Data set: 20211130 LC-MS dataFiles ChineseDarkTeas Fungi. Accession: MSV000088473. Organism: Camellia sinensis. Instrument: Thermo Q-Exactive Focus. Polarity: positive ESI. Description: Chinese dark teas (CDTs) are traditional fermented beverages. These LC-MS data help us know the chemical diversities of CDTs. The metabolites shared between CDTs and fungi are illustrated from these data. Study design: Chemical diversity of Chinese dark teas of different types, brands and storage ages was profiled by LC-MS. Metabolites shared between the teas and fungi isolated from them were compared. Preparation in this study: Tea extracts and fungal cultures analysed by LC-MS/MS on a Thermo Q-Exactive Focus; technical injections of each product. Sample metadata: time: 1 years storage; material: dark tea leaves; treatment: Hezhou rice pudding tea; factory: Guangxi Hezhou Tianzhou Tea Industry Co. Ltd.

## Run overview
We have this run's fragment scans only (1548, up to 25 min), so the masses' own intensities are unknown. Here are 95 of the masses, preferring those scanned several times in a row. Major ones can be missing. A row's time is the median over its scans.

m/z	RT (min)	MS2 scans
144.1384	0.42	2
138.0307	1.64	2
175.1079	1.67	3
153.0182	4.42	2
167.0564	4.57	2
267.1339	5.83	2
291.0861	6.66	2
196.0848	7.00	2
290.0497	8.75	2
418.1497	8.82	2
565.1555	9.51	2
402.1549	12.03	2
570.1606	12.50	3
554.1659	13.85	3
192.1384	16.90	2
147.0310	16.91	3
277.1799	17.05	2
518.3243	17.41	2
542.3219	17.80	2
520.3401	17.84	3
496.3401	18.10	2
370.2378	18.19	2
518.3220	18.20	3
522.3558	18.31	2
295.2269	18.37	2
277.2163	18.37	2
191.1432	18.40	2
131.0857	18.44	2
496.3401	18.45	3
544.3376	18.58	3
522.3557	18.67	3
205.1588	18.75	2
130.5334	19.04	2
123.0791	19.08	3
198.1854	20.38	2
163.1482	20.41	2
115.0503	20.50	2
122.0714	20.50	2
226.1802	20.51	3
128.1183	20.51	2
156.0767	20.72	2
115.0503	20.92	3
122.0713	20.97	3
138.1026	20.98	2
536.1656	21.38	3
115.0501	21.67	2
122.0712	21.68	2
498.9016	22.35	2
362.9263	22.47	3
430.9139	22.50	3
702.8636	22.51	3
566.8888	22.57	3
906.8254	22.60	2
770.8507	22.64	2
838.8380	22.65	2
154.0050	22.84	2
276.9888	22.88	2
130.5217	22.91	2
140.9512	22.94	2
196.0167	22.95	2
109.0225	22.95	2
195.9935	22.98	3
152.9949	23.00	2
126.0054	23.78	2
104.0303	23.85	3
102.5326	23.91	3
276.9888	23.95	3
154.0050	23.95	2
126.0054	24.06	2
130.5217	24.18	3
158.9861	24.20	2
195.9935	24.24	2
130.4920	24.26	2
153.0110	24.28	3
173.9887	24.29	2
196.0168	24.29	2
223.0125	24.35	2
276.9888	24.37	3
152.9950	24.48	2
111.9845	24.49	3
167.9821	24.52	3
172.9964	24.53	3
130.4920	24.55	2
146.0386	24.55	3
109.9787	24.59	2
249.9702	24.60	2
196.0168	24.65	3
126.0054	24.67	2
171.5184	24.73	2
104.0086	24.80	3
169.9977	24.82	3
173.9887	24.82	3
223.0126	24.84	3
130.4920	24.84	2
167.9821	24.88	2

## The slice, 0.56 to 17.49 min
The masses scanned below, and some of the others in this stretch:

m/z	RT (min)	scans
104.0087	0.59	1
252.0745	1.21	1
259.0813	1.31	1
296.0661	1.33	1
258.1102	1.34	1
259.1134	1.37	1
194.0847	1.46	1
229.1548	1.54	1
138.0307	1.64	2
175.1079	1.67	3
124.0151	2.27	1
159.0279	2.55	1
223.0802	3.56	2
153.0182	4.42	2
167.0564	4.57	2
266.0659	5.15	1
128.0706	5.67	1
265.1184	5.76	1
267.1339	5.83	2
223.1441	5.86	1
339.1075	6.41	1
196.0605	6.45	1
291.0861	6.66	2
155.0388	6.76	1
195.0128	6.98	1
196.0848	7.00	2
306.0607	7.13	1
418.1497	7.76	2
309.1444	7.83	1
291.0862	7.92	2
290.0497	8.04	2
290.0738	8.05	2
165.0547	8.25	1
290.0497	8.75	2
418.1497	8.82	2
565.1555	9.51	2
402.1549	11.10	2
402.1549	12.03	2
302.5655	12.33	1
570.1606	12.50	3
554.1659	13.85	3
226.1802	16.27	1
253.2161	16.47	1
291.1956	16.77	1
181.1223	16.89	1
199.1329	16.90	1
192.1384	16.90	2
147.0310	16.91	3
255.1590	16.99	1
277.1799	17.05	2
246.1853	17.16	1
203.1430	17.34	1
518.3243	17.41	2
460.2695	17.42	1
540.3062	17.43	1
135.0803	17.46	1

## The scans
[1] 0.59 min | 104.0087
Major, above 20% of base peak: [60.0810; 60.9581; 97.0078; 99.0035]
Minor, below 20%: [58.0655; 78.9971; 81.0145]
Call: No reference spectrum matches. No formula scored well.

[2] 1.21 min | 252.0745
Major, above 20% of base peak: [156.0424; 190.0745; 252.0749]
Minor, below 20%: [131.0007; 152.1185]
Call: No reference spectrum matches. Tentative formulas, best first: C8H15ClN3O4+ 0.09.

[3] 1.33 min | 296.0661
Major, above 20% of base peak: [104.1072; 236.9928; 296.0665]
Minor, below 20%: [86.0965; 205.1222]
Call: [M+K]+ of C8H20NO6P, probably Glycero-3-phosphocholine, C[N+](C)(C)CCOP(=O)([O-])OCC(O)CO.
Fragment ions:
296.0665: precursor
236.9928: C5H11KO6P+ (piece *CCOP(=O)([O-])OCC(O)CO)
104.1072: C5H14NO+ choline
86.0965: C5H12N+
Structure candidates for C8H20NO6P [M+K]+, most likely first:
Glycero-3-phosphocholine, C[N+](C)(C)CCOP(=O)([O-])OCC(O)CO 0.87
something else 0.13

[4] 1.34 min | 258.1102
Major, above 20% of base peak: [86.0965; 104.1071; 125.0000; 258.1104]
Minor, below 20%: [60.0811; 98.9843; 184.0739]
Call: Comes out with scan 3, and together they fit one molecule, C8H20NO6P, as [M+K]+ there and [M+H]+ here. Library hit: Glycero-3-phosphocholine; C8H20NO6P; [M+H]+; OC(CO)COP(=O)([O-])OCC[N+](C)(C)C.
Fragment ions:
258.1104: precursor
184.0739: C5H15NO4P+ (loss of C3H6O2)
125.0000: C2H6O4P+ (loss of C6H15NO2)
104.1071: C5H14NO+ (loss of C3H7O5P)
98.9843: H4O4P+ (loss of C8H17NO2)
86.0965: C5H12N+ (loss of C3H9O6P)
60.0811: C3H10N+ (loss of C5H11O6P)

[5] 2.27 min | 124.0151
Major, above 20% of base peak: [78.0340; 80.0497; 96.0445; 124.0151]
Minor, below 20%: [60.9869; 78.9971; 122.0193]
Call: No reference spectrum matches. No formula scored well.

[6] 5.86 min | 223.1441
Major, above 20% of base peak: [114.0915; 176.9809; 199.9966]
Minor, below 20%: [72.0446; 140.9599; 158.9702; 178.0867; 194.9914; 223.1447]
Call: Tentative composition C12H19N2O2+.
Fragment ions:
223.1447: precursor
114.0915: C6H12NO+ (loss of C6H7NO)
72.0446: C3H6NO+ (loss of C9H13NO)

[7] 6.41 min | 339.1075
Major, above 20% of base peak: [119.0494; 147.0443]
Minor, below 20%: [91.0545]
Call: The ion is C16H19O8+.
Fragment ions:
147.0443: C9H7O2+ (loss of C7H12O6)
119.0494: C8H7O+
91.0545: C7H7+

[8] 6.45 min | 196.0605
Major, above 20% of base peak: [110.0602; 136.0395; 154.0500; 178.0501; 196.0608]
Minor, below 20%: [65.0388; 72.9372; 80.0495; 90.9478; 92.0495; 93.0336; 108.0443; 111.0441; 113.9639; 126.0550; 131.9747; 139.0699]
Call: Ion C9H10NO4+, likely [M+H]+ of C9H9NO4; structure open.
Fragment ions:
196.0608: precursor
178.0501: C9H8NO3+ (loss of H2O)
154.0500: C7H8NO3+ (loss of C2H2O)
136.0395: C7H6NO2+ (loss of C2H4O2)
126.0550: C6H8NO2+ (loss of C3H2O2)
111.0441: C6H7O2+ (loss of C3H3NO2)
110.0602: C6H8NO+ (loss of C3H2O3)
108.0443: C6H6NO+ (loss of C3H4O3)
93.0336: C6H5O+ (loss of C3H5NO3)
92.0495: C6H6N+ (loss of C3H4O4)
65.0388: C5H5+ (loss of C4H5NO4)
Structure candidates for C9H9NO4 [M+H]+, most likely first:
3-Acetamido-4-hydroxybenzoic acid, CC(=O)Nc1cc(C(=O)O)ccc1O 0.33
4-acetamido-3-hydroxybenzoic acid, CC(=O)Nc1ccc(C(=O)O)cc1O 0.04
something else 0.63

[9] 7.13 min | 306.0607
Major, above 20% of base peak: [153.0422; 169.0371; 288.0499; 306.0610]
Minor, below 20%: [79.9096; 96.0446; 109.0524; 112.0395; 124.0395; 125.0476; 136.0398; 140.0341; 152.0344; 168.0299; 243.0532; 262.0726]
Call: Formula only (level 4): C14H11NO7, [M+H]+.
Fragment ions:
306.0610: precursor
288.0499: C14H10NO6+ (loss of H2O)
169.0371: C7H7NO4+•
168.0299: C7H6NO4+ (loss of C7H6O3)
153.0422: C7H7NO3+•
152.0344: C7H6NO3+ (loss of C7H6O4)
140.0341: C6H6NO3+ (loss of C8H6O4)
136.0398: C7H6NO2+ (loss of C7H6O5)
124.0395: C6H6NO2+ (loss of C8H6O5)
112.0395: C5H6NO2+ (loss of C9H6O5)
96.0446: C5H6NO+

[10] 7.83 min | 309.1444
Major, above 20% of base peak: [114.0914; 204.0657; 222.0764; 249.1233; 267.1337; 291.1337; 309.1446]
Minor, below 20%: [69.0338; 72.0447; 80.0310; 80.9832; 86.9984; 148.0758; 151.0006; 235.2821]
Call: Ion C15H21N2O5+, likely [M+H]+ of C15H20N2O5; structure open.
Fragment ions:
309.1446: precursor
291.1337: C15H19N2O4+ (loss of H2O)
267.1337: C13H19N2O4+ (loss of C2H2O)
249.1233: C13H17N2O3+ (loss of C2H4O2)
222.0764: C11H12NO4+ (loss of C4H9NO)
204.0657: C11H10NO3+ (loss of C4H11NO2)
148.0758: C9H10NO+ (loss of C6H11NO4)
114.0914: C6H12NO+ (loss of C9H9NO4)
72.0447: C3H6NO+

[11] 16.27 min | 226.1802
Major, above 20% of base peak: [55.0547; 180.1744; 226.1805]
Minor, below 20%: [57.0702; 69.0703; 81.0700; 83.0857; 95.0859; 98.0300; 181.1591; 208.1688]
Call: The ion is C13H24NO2+. This scan alone may not settle the call.
Fragment ions:
226.1805: precursor
181.1591: C12H21O+ (loss of CH3NO)
180.1744: C12H22N+ (loss of CH2O2)
95.0859: C7H11+ (loss of C6H13NO2)
83.0857: C6H11+ (loss of C7H13NO2)
81.0700: C6H9+ (loss of C7H15NO2)
69.0703: C5H9+ (loss of C8H15NO2)
57.0702: C4H9+ (loss of C9H15NO2)
55.0547: C4H7+ (loss of C9H17NO2)

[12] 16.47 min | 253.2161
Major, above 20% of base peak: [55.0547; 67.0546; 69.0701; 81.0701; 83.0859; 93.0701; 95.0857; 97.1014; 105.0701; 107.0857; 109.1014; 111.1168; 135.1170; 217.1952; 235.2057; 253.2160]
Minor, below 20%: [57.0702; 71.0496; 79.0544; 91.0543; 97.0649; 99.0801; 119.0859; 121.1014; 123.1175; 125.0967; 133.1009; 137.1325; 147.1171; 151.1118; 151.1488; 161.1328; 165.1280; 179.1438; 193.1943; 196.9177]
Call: Tentatively the lipid FA 16:1;O (C16H30O3, [M+H-H2O]+).
Fragment ions:
253.2160: precursor
235.2057: C16H27O+ (loss of H2O)
217.1952: C16H25+ (loss of 2 H2O)
179.1438: C12H19O+ (loss of C4H10O)
165.1280: C11H17O+ (loss of C5H12O)
151.1488: C11H19+ (loss of C5H10O2)
151.1118: C10H15O+ (loss of C6H14O)
137.1325: C10H17+ (loss of C6H12O2)
135.1170: C10H15+ (loss of C6H14O2)
133.1009: C10H13+
125.0967: C8H13O+ (loss of C8H16O)
123.1175: C9H15+ (loss of C7H14O2)
121.1014: C9H13+ (loss of C7H16O2)
119.0859: C9H11+
111.1168: C8H15+ (loss of C8H14O2)
109.1014: C8H13+ (loss of C8H16O2)
107.0857: C8H11+ (loss of C8H18O2)
105.0701: C8H9+
99.0801: C6H11O+ (loss of C10H18O)
97.1014: C7H13+ (loss of C9H16O2)
97.0649: C6H9O+ (loss of C10H20O)
95.0857: C7H11+ (loss of C9H18O2)
93.0701: C7H9+ (loss of C9H20O2)
91.0543: C7H7+
83.0859: C6H11+ (loss of C10H18O2)
81.0701: C6H9+ (loss of C10H20O2)
79.0544: C6H7+ (loss of C10H22O2)
71.0496: C4H7O+ (loss of C12H22O)
69.0701: C5H9+ (loss of C11H20O2)
67.0546: C5H7+ (loss of C11H22O2)
57.0702: C4H9+ (loss of C12H20O2)
55.0547: C4H7+ (loss of C12H22O2)

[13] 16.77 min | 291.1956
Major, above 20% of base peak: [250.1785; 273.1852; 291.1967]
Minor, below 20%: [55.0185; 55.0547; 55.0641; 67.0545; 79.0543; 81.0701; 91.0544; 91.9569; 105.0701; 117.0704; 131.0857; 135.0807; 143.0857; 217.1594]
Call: The ion is C18H27O3+.
Fragment ions:
291.1967: precursor
273.1852: C18H25O2+ (loss of H2O)
217.1594: C15H21O+ (loss of C3H6O2)
143.0857: C11H11+ (loss of C7H16O3)
135.0807: C9H11O+ (loss of C9H16O2)
131.0857: C10H11+ (loss of C8H16O3)
117.0704: C9H9+ (loss of C9H18O3)
105.0701: C8H9+ (loss of C10H18O3)
91.0544: C7H7+
81.0701: C6H9+
79.0543: C6H7+
67.0545: C5H7+
55.0547: C4H7+
55.0185: C3H3O+

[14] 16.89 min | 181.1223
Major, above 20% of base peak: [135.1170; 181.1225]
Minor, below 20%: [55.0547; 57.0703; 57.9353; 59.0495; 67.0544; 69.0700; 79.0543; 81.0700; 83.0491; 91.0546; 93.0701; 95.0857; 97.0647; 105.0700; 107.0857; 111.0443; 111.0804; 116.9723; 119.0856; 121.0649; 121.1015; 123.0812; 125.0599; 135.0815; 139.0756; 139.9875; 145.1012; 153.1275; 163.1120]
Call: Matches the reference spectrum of Dihydroactinidiolide. Formula C11H16O2, ion [M+H]+, structure CC1(C)CCCC2(C)OC(=O)C=C12.
Fragment ions:
181.1225: precursor
163.1120: C11H15O+ (loss of H2O)
153.1275: C10H17O+ (loss of CO)
145.1012: C11H13+ (loss of 2 H2O)
139.0756: C8H11O2+ (loss of C3H6)
135.1170: C10H15+ (loss of CH2O2)
125.0599: C7H9O2+ (loss of C4H8)
123.0812: C8H11O+ (loss of C3H6O)
121.1015: C9H13+ (loss of C2H4O2)
121.0649: C8H9O+ (loss of C3H8O)
119.0856: C9H11+ (loss of C2H6O2)
111.0443: C6H7O2+ (loss of C5H10)
107.0857: C8H11+ (loss of C3H6O2)
105.0700: C8H9+ (loss of C3H8O2)
97.0647: C6H9O+ (loss of C5H8O)
95.0857: C7H11+ (loss of C4H6O2)
93.0701: C7H9+ (loss of C4H8O2)
91.0546: C7H7+ (loss of C4H10O2)
81.0700: C6H9+ (loss of C5H8O2)
79.0543: C6H7+ (loss of C5H10O2)
69.0700: C5H9+ (loss of C6H8O2)
67.0544: C5H7+ (loss of C6H10O2)
59.0495: C3H7O+ (loss of C8H10O)
57.0703: C4H9+ (loss of C7H8O2)
55.0547: C4H7+ (loss of C7H10O2)

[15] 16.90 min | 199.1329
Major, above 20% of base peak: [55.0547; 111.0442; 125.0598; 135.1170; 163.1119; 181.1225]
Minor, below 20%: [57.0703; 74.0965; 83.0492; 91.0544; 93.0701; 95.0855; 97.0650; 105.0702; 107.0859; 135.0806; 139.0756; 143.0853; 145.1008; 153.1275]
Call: The ion is C11H19O3+.
Fragment ions:
181.1225: C11H17O2+ (loss of H2O)
163.1119: C11H15O+ (loss of 2 H2O)
153.1275: C10H17O+ (loss of CH2O2)
145.1008: C11H13+ (loss of 3 H2O)
135.1170: C10H15+ (loss of CH2O2 + H2O)
135.0806: C9H11O+
125.0598: C7H9O2+ (loss of C4H10O)
111.0442: C6H7O2+ (loss of C5H12O)
107.0859: C8H11+ (loss of C3H8O3)
97.0650: C6H9O+ (loss of C5H10O2)
95.0855: C7H11+ (loss of C4H8O3)
93.0701: C7H9+ (loss of C4H10O3)
83.0492: C5H7O+ (loss of C6H12O2)
57.0703: C4H9+ (loss of C7H10O3)
55.0547: C4H7+ (loss of C7H12O3)

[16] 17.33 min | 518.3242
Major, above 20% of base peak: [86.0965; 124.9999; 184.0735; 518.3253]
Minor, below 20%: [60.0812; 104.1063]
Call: Level 3: LPC 18:3 | C26H48NO7P | [M+H]+.
Fragment ions:
518.3253: precursor
184.0735: C5H15NO4P+
124.9999: C2H6O4P+
86.0965: C5H12N+
60.0812: C3H10N+

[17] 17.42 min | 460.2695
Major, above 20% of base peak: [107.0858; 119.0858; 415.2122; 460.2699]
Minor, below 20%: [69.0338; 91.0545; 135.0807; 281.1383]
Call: Tentative composition C26H38NO6+. This scan alone may not settle the call.
Fragment ions:
460.2699: precursor
415.2122: C24H31O6+ (loss of C2H7N)
281.1383: C15H21O5+ (loss of C11H17NO)
135.0807: C9H11O+
119.0858: C9H11+
107.0858: C8H11+
91.0545: C7H7+

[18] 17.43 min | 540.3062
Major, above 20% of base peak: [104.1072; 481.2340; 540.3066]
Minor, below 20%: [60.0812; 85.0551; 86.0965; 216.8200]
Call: Appears at about the same time as scan 16, and the two masses fit one molecule, C26H48NO7P, as [M+H]+ there and [M+Na]+ here. So this ion is probably C26H48NNaO7P+.
Fragment ions:
540.3066: precursor
481.2340: C23H39NaO7P+ (loss of C3H9N)
104.1072: C5H14NO+
86.0965: C5H12N+
60.0812: C3H10N+

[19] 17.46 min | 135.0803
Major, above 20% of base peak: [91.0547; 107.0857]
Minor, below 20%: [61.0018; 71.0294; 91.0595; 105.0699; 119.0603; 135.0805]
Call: Ion C9H11O+, likely [M+H]+ of C9H10O; structure open.
Fragment ions:
135.0805: precursor
107.0857: C8H11+ (loss of CO)
105.0699: C8H9+ (loss of CH2O)
91.0547: C7H7+ (loss of C2H4O)
Structure candidates for C9H10O [M+H]+, most likely first:
3,4-Dimethylbenzaldehyde, Cc1ccc(C=O)cc1C 0.15
2,4-Dimethylbenzaldehyde, Cc1ccc(C=O)c(C)c1 0.07
3,5-Dimethylbenzaldehyde, Cc1cc(C)cc(C=O)c1 0.04
something else 0.74

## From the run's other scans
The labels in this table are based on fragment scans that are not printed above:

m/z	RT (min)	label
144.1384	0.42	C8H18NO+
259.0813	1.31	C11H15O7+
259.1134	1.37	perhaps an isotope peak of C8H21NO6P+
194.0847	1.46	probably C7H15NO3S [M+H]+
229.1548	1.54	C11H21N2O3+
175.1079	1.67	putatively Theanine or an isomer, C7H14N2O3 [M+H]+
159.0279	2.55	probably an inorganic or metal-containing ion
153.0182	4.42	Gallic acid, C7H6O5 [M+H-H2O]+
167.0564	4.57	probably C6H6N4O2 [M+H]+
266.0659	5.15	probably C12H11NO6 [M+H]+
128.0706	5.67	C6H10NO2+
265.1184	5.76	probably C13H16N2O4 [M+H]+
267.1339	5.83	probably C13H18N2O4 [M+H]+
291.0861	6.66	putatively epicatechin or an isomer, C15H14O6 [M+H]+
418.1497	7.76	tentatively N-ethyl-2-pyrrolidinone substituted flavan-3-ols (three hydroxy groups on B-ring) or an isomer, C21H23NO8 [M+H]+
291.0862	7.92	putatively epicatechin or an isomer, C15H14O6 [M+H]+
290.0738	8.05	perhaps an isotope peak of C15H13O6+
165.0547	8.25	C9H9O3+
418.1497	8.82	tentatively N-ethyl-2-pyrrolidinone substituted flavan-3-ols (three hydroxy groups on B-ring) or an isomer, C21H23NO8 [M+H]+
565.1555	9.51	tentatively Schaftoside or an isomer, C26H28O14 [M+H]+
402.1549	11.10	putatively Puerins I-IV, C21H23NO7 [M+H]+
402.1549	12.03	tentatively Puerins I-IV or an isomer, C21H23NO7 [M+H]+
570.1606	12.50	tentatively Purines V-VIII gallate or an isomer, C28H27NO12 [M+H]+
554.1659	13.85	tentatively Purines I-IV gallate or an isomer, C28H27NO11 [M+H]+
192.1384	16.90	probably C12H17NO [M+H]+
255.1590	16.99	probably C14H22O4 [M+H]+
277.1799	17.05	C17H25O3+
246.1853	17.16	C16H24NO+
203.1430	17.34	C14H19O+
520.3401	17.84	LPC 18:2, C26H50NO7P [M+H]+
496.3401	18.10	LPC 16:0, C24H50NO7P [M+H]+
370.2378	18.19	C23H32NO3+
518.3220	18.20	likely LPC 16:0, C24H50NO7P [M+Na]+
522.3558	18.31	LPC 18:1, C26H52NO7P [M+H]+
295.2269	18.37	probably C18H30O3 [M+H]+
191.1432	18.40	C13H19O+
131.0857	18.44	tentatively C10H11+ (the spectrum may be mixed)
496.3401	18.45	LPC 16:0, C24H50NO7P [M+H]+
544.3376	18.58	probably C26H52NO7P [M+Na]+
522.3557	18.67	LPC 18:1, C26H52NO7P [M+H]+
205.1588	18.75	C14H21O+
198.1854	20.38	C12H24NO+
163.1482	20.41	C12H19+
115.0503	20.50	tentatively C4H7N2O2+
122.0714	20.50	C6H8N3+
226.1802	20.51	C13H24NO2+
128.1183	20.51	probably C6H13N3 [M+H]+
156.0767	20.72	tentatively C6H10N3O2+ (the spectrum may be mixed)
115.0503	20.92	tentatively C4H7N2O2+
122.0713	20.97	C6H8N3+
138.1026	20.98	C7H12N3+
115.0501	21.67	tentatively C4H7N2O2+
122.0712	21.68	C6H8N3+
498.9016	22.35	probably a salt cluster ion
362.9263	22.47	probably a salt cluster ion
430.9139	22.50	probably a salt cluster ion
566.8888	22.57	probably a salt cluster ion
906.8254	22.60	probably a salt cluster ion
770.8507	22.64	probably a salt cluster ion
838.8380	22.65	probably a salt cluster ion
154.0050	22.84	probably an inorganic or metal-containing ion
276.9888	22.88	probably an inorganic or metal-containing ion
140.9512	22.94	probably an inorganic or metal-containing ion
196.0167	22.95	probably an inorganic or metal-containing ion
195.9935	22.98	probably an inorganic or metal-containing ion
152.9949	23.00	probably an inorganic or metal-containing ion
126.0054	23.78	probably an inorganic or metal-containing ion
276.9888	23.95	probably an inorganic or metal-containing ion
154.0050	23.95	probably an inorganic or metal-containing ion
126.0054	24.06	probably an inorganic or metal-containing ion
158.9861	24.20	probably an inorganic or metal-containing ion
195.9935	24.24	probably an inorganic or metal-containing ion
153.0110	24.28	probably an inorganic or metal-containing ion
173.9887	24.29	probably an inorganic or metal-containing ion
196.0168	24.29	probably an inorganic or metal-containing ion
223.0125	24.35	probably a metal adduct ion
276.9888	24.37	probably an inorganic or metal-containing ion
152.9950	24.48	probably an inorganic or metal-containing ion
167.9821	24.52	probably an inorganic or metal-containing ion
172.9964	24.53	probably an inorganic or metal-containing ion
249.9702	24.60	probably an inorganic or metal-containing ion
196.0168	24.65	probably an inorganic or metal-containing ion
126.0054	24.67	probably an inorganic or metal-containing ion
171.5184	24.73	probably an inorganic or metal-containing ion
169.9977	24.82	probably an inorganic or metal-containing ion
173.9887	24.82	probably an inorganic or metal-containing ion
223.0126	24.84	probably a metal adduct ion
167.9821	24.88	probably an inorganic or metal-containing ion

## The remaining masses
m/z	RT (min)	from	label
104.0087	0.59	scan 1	no label
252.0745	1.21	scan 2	no label
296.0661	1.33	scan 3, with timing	probably [M+K]+ of the molecule that gives 258.1102 (putatively Glycero-3-phosphocholine)
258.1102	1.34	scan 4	putatively Glycero-3-phosphocholine, C8H20NO6P [M+H]+
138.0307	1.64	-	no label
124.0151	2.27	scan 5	no label
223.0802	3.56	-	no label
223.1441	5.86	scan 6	tentatively C12H19N2O2+
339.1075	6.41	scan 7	C16H19O8+
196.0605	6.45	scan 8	probably C9H9NO4 [M+H]+
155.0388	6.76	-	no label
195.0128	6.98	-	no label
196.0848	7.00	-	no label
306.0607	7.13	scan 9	probably C14H11NO7 [M+H]+
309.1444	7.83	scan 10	probably C15H20N2O5 [M+H]+
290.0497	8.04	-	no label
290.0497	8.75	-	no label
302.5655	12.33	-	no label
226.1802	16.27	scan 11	probably C13H24NO2+
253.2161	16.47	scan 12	tentatively FA 16:1;O, C16H30O3 [M+H-H2O]+
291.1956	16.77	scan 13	C18H27O3+
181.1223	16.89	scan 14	putatively Dihydroactinidiolide, C11H16O2 [M+H]+
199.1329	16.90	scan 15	C11H19O3+
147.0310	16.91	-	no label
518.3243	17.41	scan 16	LPC 18:3, C26H48NO7P [M+H]+
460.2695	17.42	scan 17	tentatively C26H38NO6+
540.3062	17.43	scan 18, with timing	probably [M+Na]+ of the molecule that gives 518.3243 (LPC 18:3)
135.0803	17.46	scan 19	probably C9H10O [M+H]+
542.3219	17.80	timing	probably [M+Na]+ of the molecule that gives 520.3401 (LPC 18:2)
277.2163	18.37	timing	probably [M+H-H2O]+ of the molecule that gives 295.2269 (C18H30O3)
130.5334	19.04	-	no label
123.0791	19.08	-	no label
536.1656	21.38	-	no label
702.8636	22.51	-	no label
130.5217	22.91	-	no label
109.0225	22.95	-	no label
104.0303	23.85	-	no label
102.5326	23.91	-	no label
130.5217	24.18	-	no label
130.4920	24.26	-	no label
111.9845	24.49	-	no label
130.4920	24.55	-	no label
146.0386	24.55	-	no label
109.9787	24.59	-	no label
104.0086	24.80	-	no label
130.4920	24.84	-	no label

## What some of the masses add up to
- At 1.34 min, 2 masses probably come from one molecule, putatively Glycero-3-phosphocholine (C8H20NO6P): 258.1102 [M+H]+ and 296.0661 [M+K]+.
- At 17.41 min, 2 masses probably come from one molecule, LPC 18:3 (C26H48NO7P): 518.3243 [M+H]+ and 540.3062 [M+Na]+.
- At 17.84 min, 2 masses probably come from one molecule, LPC 18:2 (C26H50NO7P): 520.3401 [M+H]+ and 542.3219 [M+Na]+.
- At 18.37 min, 2 masses probably come from one molecule, C18H30O3: 295.2269 [M+H]+ and 277.2163 [M+H-H2O]+.